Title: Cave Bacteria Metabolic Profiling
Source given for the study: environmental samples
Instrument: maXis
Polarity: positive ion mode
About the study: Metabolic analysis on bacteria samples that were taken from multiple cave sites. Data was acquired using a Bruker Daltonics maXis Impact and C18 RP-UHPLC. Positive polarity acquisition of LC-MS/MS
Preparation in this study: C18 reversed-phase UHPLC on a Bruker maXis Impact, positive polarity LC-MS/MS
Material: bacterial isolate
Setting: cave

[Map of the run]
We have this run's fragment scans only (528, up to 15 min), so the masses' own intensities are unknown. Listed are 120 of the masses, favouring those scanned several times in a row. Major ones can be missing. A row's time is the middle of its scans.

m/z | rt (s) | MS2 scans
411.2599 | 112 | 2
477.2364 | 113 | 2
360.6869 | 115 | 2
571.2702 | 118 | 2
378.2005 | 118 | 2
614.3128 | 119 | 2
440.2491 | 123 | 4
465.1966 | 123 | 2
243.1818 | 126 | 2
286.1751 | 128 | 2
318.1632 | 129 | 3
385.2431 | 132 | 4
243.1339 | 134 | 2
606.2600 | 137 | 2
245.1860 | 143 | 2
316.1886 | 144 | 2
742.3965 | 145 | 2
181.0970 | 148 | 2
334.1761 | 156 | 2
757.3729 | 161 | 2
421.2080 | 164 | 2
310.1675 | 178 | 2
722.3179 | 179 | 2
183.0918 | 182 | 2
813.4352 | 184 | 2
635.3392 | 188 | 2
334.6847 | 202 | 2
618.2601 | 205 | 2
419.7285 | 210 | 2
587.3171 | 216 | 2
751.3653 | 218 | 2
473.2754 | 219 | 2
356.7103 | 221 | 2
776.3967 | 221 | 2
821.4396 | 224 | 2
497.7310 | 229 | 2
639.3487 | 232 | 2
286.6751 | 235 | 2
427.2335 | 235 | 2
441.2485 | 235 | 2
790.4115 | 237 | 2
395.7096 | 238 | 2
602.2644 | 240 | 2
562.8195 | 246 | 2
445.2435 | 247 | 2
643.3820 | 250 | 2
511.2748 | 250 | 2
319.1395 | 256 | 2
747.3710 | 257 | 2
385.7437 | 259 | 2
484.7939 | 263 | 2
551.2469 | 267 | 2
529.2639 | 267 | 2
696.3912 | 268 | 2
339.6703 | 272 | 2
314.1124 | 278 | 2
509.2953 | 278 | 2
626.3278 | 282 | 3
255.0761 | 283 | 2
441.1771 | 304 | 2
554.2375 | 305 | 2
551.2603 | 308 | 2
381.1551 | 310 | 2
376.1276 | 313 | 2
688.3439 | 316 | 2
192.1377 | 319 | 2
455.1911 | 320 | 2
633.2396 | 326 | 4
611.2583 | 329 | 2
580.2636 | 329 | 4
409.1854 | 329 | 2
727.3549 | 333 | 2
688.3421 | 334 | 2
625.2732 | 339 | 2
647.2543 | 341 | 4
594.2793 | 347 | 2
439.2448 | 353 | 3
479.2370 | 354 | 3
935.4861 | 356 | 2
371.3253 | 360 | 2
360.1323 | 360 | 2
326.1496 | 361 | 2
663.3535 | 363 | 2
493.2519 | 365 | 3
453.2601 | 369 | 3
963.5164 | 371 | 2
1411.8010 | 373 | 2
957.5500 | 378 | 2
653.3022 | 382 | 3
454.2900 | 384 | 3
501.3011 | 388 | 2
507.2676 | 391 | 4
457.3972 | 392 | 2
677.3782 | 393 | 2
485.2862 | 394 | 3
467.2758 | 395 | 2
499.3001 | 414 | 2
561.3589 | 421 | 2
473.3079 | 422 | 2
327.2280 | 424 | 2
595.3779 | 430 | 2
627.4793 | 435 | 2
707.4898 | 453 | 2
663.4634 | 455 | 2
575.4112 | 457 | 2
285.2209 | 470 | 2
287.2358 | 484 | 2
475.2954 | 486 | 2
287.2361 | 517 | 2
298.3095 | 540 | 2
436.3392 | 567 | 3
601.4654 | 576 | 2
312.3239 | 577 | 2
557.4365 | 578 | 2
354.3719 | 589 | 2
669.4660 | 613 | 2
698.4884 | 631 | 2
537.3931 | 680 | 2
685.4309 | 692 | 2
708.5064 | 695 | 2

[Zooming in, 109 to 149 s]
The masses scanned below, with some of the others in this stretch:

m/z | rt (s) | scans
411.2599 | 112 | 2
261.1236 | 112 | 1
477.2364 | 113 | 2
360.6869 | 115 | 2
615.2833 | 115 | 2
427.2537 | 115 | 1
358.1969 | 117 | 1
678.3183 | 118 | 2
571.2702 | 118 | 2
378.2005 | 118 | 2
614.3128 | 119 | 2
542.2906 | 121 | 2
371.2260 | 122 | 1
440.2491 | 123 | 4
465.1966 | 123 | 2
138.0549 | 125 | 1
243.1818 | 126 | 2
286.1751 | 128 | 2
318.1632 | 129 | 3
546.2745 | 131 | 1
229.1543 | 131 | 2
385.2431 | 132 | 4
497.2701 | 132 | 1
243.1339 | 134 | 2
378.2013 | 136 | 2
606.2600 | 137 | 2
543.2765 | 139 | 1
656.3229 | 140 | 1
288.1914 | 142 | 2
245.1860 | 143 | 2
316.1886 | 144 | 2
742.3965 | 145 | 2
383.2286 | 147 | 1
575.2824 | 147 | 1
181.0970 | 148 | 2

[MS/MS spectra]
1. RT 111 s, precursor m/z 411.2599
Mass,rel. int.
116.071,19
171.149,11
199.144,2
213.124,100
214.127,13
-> [M+H]+ of C20H34N4O5; probably CC(C)C(N)C(=O)NC(C(=O)N1CCCC1C(=O)N1CCCC1C(=O)O)C(C)C or a near isomer. (p = 0.78). Likely class: Polypeptides.
Peak formulas, by exact mass: 213.124 C10H17N2O3+ | 171.149 C9H19N2O+ | 116.071 C5H10NO2+

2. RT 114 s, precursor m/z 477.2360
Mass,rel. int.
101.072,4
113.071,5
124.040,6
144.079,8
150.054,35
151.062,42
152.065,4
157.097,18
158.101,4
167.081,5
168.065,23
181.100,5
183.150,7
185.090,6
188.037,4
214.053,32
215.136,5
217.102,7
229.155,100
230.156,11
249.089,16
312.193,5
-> C20H37N4O7S+; most likely C20H36N4O7S as [M+H]+. No structure assigned. (p = 0.89). Likely class: Polypeptides.
Chance of each structure for C20H36N4O7S [M+H]+: CCC(C)C(NC(=O)C1CCCN1C(=O)C(CCS(C)=O)NC(=O)C(N)C(C)O)C(=O)O (in silico) (8%) | CC(C)CC(NC(=O)C1CCCN1C(=O)C(CCS(C)=O)NC(=O)C(N)C(C)O)C(=O)O (in silico) (3%) | other (89%)
Peak formulas, by exact mass: 229.155 C11H21N2O3+ | 214.053 C9H12NO3S+ | 183.150 C10H19N2O+ | 168.065 C8H10NO3+ | 167.081 C8H11N2O2+ | 157.097 C7H13N2O2+ | 150.054 C8H8NO2+ | 144.079 C10H10N+ | 124.040 C6H6NO2+ | 113.071 C5H9N2O+

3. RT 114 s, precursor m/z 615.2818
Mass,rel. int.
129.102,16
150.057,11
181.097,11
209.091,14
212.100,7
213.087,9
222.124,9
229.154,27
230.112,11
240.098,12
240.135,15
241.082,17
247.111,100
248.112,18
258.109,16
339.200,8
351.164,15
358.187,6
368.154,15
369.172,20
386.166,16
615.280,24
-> C26H43N6O9S+; most likely C26H42N6O9S as [M+H]+. No structure assigned. (p = 0.78).
Chance of each structure for C26H42N6O9S [M+H]+: CSCCC(NC(=O)C1CCCN1C(=O)C(CCC(=O)O)NC(=O)C(CCCCN)NC(=O)C1CCC(=O)N1)C(=O)O (in silico) (17%) | other (83%)
Peak formulas, by exact mass: 615.280 C26H43N6O9S+ (precursor) | 240.098 C10H14N3O4+ | 229.154 C11H21N2O3+ | 222.124 C11H16N3O2+ | 209.091 C10H13N2O3+ | 181.097 C9H13N2O2+ | 150.057 C5H12NO2S+ | 129.102 C6H13N2O+

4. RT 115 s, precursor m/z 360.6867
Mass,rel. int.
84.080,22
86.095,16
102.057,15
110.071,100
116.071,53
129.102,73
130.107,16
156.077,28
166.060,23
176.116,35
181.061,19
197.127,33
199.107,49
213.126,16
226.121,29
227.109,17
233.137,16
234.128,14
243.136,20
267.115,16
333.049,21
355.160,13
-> By mass alone: 116.071 C5H10NO2+, 86.095 C5H12N+, 84.080 C5H10N+. Often a marker: 86.095 (leucine or isoleucine immonium), 84.080 (lysine or pipecolate immonium); isomers are possible.

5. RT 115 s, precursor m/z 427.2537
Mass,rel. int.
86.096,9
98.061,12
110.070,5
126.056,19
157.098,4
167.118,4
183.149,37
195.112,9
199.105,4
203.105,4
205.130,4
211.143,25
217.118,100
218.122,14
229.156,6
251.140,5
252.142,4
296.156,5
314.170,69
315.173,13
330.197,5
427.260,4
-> C20H35N4O6+; most likely C20H34N4O6 as [M+H]+. No structure assigned. (p = 0.95). Likely class: Polypeptides.
Chance of each structure for C20H34N4O6 [M+H]+: CC(C)CC(N)C(=O)N1CCCC1C(=O)N1CCCC1C(=O)NC(C(=O)O)C(C)O (in silico) (12%) | CCC(C)C(N)C(=O)N1CCCC1C(=O)N1CCCC1C(=O)NC(C(=O)O)C(C)O (in silico) (8%) | other (80%)
Peak formulas, by exact mass: 427.260 C20H35N4O6+ (precursor) | 314.170 C14H24N3O5+ | 229.156 C11H21N2O3+ | 217.118 C9H17N2O4+ | 211.143 C11H19N2O2+ | 199.105 C4H15N4O5+ | 195.112 C10H15N2O2+ | 183.149 C10H19N2O+ | 157.098 C7H13N2O2+ | 126.056 C6H8NO2+ | 110.070 C5H8N3+ | 98.061 C5H8NO+ | 86.096 C5H12N+

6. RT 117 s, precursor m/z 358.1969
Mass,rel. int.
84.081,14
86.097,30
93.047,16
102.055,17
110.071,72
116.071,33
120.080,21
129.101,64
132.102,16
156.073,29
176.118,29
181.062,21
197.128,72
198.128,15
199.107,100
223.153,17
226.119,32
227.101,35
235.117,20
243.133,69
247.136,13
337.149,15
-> C16H28N3O6+; most likely C16H27N3O6 as [M+H]+. No structure assigned. (p = 0.78).
Chance of each structure for C16H27N3O6 [M+H]+: Pro-Glu-Ile, CCC(C)C(NC(=O)C(CCC(=O)O)NC(=O)C1CCCN1)C(=O)O (11%) | other (89%)
Peak formulas, by exact mass: 243.133 C11H19N2O4+ | 235.117 C10H19O6+ | 227.101 C10H15N2O4+ | 226.119 C10H16N3O3+ | 223.153 C10H23O5+ | 199.107 C9H15N2O3+ | 197.128 C10H17N2O2+ | 181.062 C8H9N2O3+ | 176.118 C10H14N3+ | 132.102 C6H14NO2+ | 129.101 C6H13N2O+ | 120.080 C8H10N+ | 116.071 C5H10NO2+ | 110.071 C5H8N3+ | 102.055 C4H8NO2+ | 86.097 C5H12N+ | 84.081 C5H10N+

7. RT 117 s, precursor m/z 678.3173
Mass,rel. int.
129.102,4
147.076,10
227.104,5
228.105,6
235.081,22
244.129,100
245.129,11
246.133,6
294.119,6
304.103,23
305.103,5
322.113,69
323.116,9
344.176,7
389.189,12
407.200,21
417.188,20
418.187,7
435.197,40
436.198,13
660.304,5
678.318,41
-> Tentative composition C29H44N9O10+. (p = 0.61).
Peak formulas, by exact mass: 678.318 C29H44N9O10+ (precursor) | 660.304 C29H42N9O9+ (H2O lost) | 129.102 C6H13N2O+

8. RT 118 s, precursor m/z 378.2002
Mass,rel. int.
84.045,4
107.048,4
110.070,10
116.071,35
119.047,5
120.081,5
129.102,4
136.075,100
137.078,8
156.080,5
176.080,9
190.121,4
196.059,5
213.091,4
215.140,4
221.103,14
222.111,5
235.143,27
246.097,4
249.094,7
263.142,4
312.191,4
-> [M+H]+ of C19H27N3O5; probably Tyr-Val-Pro, CC(C)C(NC(=O)C(N)Cc1ccc(O)cc1)C(=O)N1CCCC1C(=O)O or a near isomer. (p = 0.74). Likely class: Carboxylic acids and derivatives.
Peak formulas, by exact mass: 249.094 C17H13O2+ | 235.143 C13H19N2O2+ | 196.059 C9H10NO4+ | 190.121 C12H16NO+ | 156.080 C11H10N+ | 136.075 C8H10NO+ | 129.102 C6H13N2O+ | 120.081 C8H10N+ | 119.047 C3H7N2O3+ | 116.071 C5H10NO2+ | 110.070 C5H8N3+ | 84.045 C4H6NO+

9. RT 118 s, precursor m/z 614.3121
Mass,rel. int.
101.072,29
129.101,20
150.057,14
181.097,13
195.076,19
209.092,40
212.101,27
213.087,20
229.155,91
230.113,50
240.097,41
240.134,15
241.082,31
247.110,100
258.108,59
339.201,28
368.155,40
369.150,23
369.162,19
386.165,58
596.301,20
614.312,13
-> C26H44N7O10+; most likely C26H43N7O10 as [M+H]+. No structure assigned. (p = 0.82). Likely class: Polypeptides.
Peak formulas, by exact mass: 614.312 C26H44N7O10+ (precursor) | 596.301 C26H42N7O9+ (H2O lost) | 240.134 C11H18N3O3+ | 229.155 C11H21N2O3+ | 209.092 C10H13N2O3+ | 195.076 C9H11N2O3+ | 181.097 C9H13N2O2+ | 129.101 C6H13N2O+ | 101.072 C4H9N2O+

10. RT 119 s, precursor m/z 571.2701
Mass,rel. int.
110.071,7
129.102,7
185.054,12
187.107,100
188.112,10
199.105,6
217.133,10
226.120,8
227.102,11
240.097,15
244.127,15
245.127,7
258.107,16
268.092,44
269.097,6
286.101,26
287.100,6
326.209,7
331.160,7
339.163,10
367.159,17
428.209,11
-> Tentative composition C24H39N6O10+. This ion alone may not settle the call. (p = 0.74).
Peak formulas, by exact mass: 226.120 C10H16N3O3+ | 217.133 C13H17N2O+ | 199.105 C4H15N4O5+ | 187.107 C8H15N2O3+ | 129.102 C6H13N2O+ | 110.071 C5H8N3+

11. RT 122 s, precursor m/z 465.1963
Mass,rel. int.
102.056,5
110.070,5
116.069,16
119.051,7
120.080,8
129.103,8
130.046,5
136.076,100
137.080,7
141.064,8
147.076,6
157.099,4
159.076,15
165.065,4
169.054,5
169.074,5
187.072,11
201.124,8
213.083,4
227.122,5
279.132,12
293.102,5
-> C21H29N4O8+; most likely C21H28N4O8 as [M+H]+. No structure assigned. This scan alone may not settle the call. (p = 0.93).
Peak formulas, by exact mass: 293.102 C15H17O6+ | 227.122 C7H19N2O6+ | 213.083 C4H13N4O6+ | 201.124 C9H17N2O3+ | 187.072 C7H11N2O4+ | 165.065 C8H9N2O2+ | 159.076 C6H11N2O3+ | 147.076 C5H11N2O3+ | 136.076 C8H10NO+ | 129.103 C6H13N2O+ | 120.080 C8H10N+ | 119.051 C8H7O+ | 110.070 C5H8N3+ | 102.056 C4H8NO2+

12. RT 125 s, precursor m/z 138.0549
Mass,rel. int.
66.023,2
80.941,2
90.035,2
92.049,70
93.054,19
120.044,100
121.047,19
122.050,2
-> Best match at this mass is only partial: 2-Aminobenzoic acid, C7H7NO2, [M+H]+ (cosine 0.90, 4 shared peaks). Candidate ion formulas, none certain: C7H8NO2+, score 0.90. The first would be C7H7NO2 as [M+H]+. Under C7H8NO2+: assigned ions: 120.044 C7H6NO+, 92.049 C6H6N+. Mass differences fit H2O to 120.044, CH2O2 to 92.049.

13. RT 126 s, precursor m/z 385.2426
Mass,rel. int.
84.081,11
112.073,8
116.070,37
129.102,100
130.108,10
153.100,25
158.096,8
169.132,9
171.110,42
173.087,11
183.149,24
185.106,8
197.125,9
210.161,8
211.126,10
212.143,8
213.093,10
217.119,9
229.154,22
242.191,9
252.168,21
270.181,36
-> Tentative composition C18H33N4O5+. (p = 0.51).
Peak formulas, by exact mass: 270.181 C13H24N3O3+ | 242.191 C17H24N+ | 229.154 C11H21N2O3+ | 217.119 C9H17N2O4+ | 212.143 C15H18N+ | 210.161 C11H20N3O+ | 197.125 C5H17N4O4+ | 185.106 C12H13N2+ | 183.149 C10H19N2O+ | 169.132 C9H17N2O+ | 158.096 C11H12N+ | 129.102 C6H13N2O+ | 84.081 C5H10N+

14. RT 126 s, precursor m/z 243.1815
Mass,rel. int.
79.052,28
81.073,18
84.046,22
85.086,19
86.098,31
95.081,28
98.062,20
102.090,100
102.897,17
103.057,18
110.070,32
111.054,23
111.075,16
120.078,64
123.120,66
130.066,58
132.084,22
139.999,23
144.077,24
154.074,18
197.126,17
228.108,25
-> By mass alone: 98.062 C5H8NO+, 86.098 C5H12N+, 84.046 C4H6NO+. Often a marker: 86.098 (leucine or isoleucine immonium), 84.046 (glutamate or glutamine fragment); isomers are possible.

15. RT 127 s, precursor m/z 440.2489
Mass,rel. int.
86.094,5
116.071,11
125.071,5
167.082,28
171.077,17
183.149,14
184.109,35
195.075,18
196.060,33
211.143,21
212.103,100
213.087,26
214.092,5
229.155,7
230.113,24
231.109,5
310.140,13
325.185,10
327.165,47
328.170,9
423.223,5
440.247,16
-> C20H34N5O6+; most likely C20H33N5O6 as [M+H]+. No structure assigned. (p = 0.97).
Chance of each structure for C20H33N5O6 [M+H]+: CCC(C)C(N)C(=O)N1CCCC1C(=O)NC(CC(N)=O)C(=O)N1CCCC1C(=O)O (in silico) (7%) | CC(C)CC(N)C(=O)N1CCCC1C(=O)NC(CC(N)=O)C(=O)N1CCCC1C(=O)O (in silico) (5%) | other (88%)
Peak formulas, by exact mass: 440.247 C20H34N5O6+ (precursor) | 423.223 C20H31N4O6+ (NH3 lost) | 327.165 C14H23N4O5+ | 325.185 C15H25N4O4+ | 231.109 C8H15N4O4+ | 230.113 C9H16N3O4+ | 229.155 C11H21N2O3+ | 213.087 C9H13N2O4+ | 212.103 C9H14N3O3+ | 211.143 C11H19N2O2+ | 195.075 C9H11N2O3+ | 184.109 C8H14N3O2+ | 183.149 C10H19N2O+ | 171.077 C7H11N2O3+ | 167.082 C8H11N2O2+ | 125.071 C6H9N2O+ | 116.071 C5H10NO2+

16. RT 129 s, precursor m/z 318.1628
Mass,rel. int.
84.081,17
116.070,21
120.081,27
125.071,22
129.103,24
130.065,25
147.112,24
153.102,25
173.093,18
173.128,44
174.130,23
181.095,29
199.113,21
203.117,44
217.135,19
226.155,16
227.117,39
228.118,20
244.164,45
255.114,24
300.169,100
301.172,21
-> Tentative composition C13H24N3O6+. This scan alone may not settle the call. (p = 0.52).
Peak formulas, by exact mass: 244.164 C11H22N3O3+ (C2H2O3 lost) | 228.118 C6H18N3O6+ (C7H6 lost) | 226.155 C11H20N3O2+ (C2H4O4 lost) | 203.117 C12H15N2O+ | 173.128 C8H17N2O2+ | 173.093 C7H13N2O3+ | 153.102 C8H13N2O+ | 147.112 C6H15N2O2+ | 130.065 C9H8N+ | 129.103 C6H13N2O+ | 125.071 C6H9N2O+ | 120.081 C8H10N+ | 116.070 C5H10NO2+ | 84.081 C5H10N+

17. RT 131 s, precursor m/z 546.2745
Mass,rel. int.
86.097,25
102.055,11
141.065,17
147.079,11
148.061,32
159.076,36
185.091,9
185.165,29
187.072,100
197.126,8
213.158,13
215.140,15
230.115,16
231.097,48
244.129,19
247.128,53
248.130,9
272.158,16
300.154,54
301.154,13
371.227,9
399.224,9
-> C23H40N5O10+; most likely C23H39N5O10 as [M+H]+. No structure assigned. (p = 0.95).
Peak formulas, by exact mass: 301.154 C12H21N4O5+ | 247.128 C10H19N2O5+ | 244.129 C10H18N3O4+ | 231.097 C9H15N2O5+ | 230.115 C9H16N3O4+ | 215.140 C10H19N2O3+ | 197.126 C5H17N4O4+ | 187.072 C7H11N2O4+ | 185.165 C10H21N2O+ | 159.076 C6H11N2O3+ | 141.065 C6H9N2O2+ | 102.055 C4H8NO2+ | 86.097 C5H12N+

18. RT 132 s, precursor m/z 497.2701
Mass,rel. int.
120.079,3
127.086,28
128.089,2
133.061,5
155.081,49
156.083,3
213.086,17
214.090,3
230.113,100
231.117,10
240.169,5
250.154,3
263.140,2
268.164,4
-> Tentatively CCC(C)C(NC(=O)C1CCCN1C(=O)CN)C(=O)N1CCCC1C(=O)NC(CC(N)=O)C(=O)O or a related isomer (C22H36N6O7, [M+H]+). (p = 0.52). Likely class: Polypeptides.
Peak formulas, by exact mass: 230.113 C9H16N3O4+ | 155.081 C7H11N2O2+ | 133.061 C4H9N2O3+ | 127.086 C6H11N2O+

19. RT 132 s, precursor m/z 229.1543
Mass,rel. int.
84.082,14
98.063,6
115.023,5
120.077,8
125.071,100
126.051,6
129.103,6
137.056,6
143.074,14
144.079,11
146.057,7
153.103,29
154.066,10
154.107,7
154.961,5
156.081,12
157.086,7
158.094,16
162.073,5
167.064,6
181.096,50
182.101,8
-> Tentative composition C11H21N2O3+. This scan alone may not settle the call. (p = 0.76).
Peak formulas, by exact mass: 181.096 C9H13N2O2+ | 157.086 C8H13O3+ (C3H8N2 lost) | 153.103 C8H13N2O+ (C3H8O2 lost) | 129.103 C6H13N2O+ | 125.071 C6H9N2O+ | 84.082 C5H10N+

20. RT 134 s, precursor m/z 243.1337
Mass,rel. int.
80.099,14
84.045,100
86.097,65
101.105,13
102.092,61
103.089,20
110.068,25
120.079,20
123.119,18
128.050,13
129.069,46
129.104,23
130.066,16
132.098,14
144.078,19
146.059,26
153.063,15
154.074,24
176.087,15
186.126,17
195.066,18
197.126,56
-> Tentative composition C11H19N2O4+. (p = 0.82). Likely class: Carboxylic acids and derivatives.
Chance of each structure for C11H18N2O4 [M+H]+: Pyroglutamylleucine, CC(C)CC(NC(=O)C1CCC(=O)N1)C(=O)O (14%) | other (86%)
Peak formulas, by exact mass: 146.059 C9H8NO+ | 130.066 C9H8N+ | 129.069 C10H9+ | 128.050 C9H6N+ | 102.092 C5H12NO+ | 86.097 C5H12N+ | 84.045 C4H6NO+

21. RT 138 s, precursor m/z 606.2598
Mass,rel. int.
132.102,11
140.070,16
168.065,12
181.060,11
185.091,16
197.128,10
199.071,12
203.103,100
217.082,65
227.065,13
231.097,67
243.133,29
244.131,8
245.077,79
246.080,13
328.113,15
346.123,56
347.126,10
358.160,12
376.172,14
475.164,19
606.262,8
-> C24H40N5O13+; most likely C24H39N5O13 as [M+H]+. No structure assigned. (p = 0.99). Likely class: Carboxylic acids and derivatives.
Chance of each structure for C24H39N5O13 [M+H]+: CCC(C)C(NC(=O)C(CCC(=O)O)NC(=O)C(CC(=O)O)NC(=O)C(CCC(=O)O)NC(=O)C(N)C(C)O)C(=O)O (in silico) (6%) | CC(C)CC(NC(=O)C(CCC(=O)O)NC(=O)C(CC(=O)O)NC(=O)C(CCC(=O)O)NC(=O)C(N)C(C)O)C(=O)O (in silico) (4%) | other (90%)
Peak formulas, by exact mass: 606.262 C24H40N5O13+ (precursor) | 475.164 C18H27N4O11+ | 245.077 C9H13N2O6+ | 243.133 C11H19N2O4+ | 231.097 C9H15N2O5+ | 227.065 C9H11N2O5+ | 217.082 C8H13N2O5+ | 203.103 C8H15N2O4+ | 199.071 C8H11N2O4+ | 197.128 C10H17N2O2+ | 185.091 C8H13N2O3+ | 181.060 C8H9N2O3+ | 168.065 C8H10NO3+ | 140.070 C7H10NO2+ | 132.102 C6H14NO2+

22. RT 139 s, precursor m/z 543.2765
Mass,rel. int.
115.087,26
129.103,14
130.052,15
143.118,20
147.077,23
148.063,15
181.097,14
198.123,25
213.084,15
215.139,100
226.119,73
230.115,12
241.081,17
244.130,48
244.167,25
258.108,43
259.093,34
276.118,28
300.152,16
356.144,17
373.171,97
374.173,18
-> C23H39N6O9+; most likely C23H38N6O9 as [M+H]+. No structure assigned. (p = 0.93).
Peak formulas, by exact mass: 300.152 C8H22N5O7+ | 258.108 C10H16N3O5+ | 244.167 C11H22N3O3+ | 244.130 C10H18N3O4+ | 230.115 C9H16N3O4+ | 226.119 C10H16N3O3+ | 215.139 C10H19N2O3+ | 213.084 C4H13N4O6+ | 198.123 C9H16N3O2+ | 181.097 C9H13N2O2+ | 148.063 C6H6N5+ | 147.077 C5H11N2O3+ | 143.118 C7H15N2O+ | 129.103 C6H13N2O+ | 115.087 C5H11N2O+

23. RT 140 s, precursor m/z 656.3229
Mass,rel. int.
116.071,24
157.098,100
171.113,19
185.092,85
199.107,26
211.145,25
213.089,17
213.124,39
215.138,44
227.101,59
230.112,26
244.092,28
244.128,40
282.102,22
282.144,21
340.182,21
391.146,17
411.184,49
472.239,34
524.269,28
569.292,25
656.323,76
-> C28H46N7O11+; most likely C28H45N7O11 as [M+H]+. No structure assigned. (p = 0.89). Likely class: Polypeptides.
Chance of each structure for C28H45N7O11 [M+H]+: CCC(C)C(NC(=O)C(CCC(=O)O)NC(=O)C1CCCN1C(=O)C1CCCN1C(=O)C(N)CO)C(=O)NC(CC(N)=O)C(=O)O (27%) | other (73%)
Peak formulas, by exact mass: 656.323 C28H46N7O11+ (precursor) | 569.292 C25H41N6O9+ (C3H5NO2 lost) | 215.138 C10H19N2O3+ | 213.124 C10H17N2O3+ | 211.145 C11H19N2O2+ | 185.092 C8H13N2O3+ | 171.113 C8H15N2O2+ | 157.098 C7H13N2O2+ | 116.071 C5H10NO2+

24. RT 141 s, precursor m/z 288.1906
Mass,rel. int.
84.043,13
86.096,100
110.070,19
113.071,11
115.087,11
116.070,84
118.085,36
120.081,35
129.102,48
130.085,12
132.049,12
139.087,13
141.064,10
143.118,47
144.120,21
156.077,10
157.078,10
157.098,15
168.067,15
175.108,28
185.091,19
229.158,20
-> C13H26N3O4+; most likely C13H25N3O4 as [M+H]+. No structure assigned. This scan alone may not settle the call. (p = 0.88).
Chance of each structure for C13H25N3O4 [M+H]+: Ile-Gly-Val, CCC(C)C(N)C(=O)NCC(=O)NC(C(=O)O)C(C)C (11%) | other (89%)
Peak formulas, by exact mass: 185.091 C8H13N2O3+ | 175.108 C7H15N2O3+ | 157.098 C7H13N2O2+ | 157.078 C10H9N2+ | 156.077 C6H10N3O2+ | 143.118 C7H15N2O+ | 141.064 C6H9N2O2+ | 139.087 C7H11N2O+ | 130.085 C6H12NO2+ | 129.102 C6H13N2O+ | 120.081 C8H10N+ | 118.085 C5H12NO2+ | 116.070 C5H10NO2+ | 115.087 C5H11N2O+ | 113.071 C5H9N2O+ | 110.070 C5H8N3+ | 86.096 C5H12N+ | 84.043 C4H6NO+

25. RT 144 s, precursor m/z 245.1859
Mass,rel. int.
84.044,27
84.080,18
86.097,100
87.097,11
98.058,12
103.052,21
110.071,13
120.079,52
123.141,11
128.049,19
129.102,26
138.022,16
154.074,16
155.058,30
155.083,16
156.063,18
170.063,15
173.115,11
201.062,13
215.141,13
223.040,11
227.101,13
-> Tentative composition C12H25N2O3+. (p = 0.60). Likely class: Carboxylic acids and derivatives.
Peak formulas, by exact mass: 215.141 C10H19N2O3+ (C2H6 lost) | 129.102 C6H13N2O+ | 120.079 C8H10N+ | 103.052 C3H7N2O2+ | 98.058 C5H8NO+ | 86.097 C5H12N+ | 84.080 C5H10N+ | 84.044 C4H6NO+

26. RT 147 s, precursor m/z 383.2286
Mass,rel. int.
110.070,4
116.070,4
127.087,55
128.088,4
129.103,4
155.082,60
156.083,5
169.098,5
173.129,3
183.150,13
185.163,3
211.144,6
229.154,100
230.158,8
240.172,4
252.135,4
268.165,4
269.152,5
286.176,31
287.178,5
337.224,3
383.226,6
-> C18H31N4O5+; most likely C18H30N4O5 as [M+H]+. No structure assigned. (p = 0.97). Likely class: Polypeptides.
Chance of each structure for C18H30N4O5 [M+H]+: CCC(C)C(NC(=O)C1CCCN1C(=O)CNC(=O)C1CCCN1)C(=O)O (in silico) (9%) | CC(C)CC(NC(=O)C1CCCN1C(=O)CNC(=O)C1CCCN1)C(=O)O (in silico) (5%) | other (86%)
Peak formulas, by exact mass: 383.226 C18H31N4O5+ (precursor) | 286.176 C13H24N3O4+ (C5H7NO lost) | 252.135 C12H18N3O3+ | 229.154 C11H21N2O3+ | 211.144 C11H19N2O2+ | 183.150 C10H19N2O+ | 169.098 C8H13N2O2+ | 155.082 C7H11N2O2+ | 129.103 C6H13N2O+ | 127.087 C6H11N2O+

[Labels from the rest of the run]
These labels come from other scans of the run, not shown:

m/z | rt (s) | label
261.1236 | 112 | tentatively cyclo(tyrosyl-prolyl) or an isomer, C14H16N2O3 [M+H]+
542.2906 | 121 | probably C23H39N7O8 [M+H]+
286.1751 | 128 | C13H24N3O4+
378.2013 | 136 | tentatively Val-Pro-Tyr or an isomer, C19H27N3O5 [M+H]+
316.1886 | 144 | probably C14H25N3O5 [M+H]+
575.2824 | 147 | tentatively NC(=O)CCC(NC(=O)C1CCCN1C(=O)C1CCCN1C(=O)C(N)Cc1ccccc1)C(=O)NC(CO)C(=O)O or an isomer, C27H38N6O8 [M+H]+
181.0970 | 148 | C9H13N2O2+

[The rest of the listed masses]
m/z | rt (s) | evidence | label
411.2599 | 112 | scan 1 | likely CC(C)C(N)C(=O)NC(C(=O)N1CCCC1C(=O)N1CCCC1C(=O)O)C(C)C or an isomer, C20H34N4O5 [M+H]+
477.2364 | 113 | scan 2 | probably C20H36N4O7S [M+H]+
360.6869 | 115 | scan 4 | unlabelled
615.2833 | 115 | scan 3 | probably C26H42N6O9S [M+H]+
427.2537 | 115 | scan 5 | probably C20H34N4O6 [M+H]+
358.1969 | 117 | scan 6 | probably C16H27N3O6 [M+H]+
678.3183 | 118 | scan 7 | tentatively C29H44N9O10+
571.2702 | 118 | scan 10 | tentatively C24H39N6O10+
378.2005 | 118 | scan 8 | likely Tyr-Val-Pro or an isomer, C19H27N3O5 [M+H]+
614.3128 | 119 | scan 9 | probably C26H43N7O10 [M+H]+
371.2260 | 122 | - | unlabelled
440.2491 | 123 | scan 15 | probably C20H33N5O6 [M+H]+
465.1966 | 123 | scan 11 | probably C21H28N4O8 [M+H]+
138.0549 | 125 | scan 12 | unlabelled
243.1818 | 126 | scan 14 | unlabelled
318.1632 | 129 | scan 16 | tentatively C13H24N3O6+
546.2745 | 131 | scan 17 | probably C23H39N5O10 [M+H]+
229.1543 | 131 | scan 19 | tentatively C11H21N2O3+
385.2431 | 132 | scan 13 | tentatively C18H33N4O5+
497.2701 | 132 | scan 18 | tentatively CCC(C)C(NC(=O)C1CCCN1C(=O)CN)C(=O)N1CCCC1C(=O)NC(CC(N)=O)C(=O)O or an isomer, C22H36N6O7 [M+H]+
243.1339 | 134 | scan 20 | tentatively C11H19N2O4+
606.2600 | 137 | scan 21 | probably C24H39N5O13 [M+H]+
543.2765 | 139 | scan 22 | probably C23H38N6O9 [M+H]+
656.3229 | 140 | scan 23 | probably C28H45N7O11 [M+H]+
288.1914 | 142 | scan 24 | probably C13H25N3O4 [M+H]+
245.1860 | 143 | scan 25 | tentatively C12H25N2O3+
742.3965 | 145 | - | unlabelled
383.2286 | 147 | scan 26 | probably C18H30N4O5 [M+H]+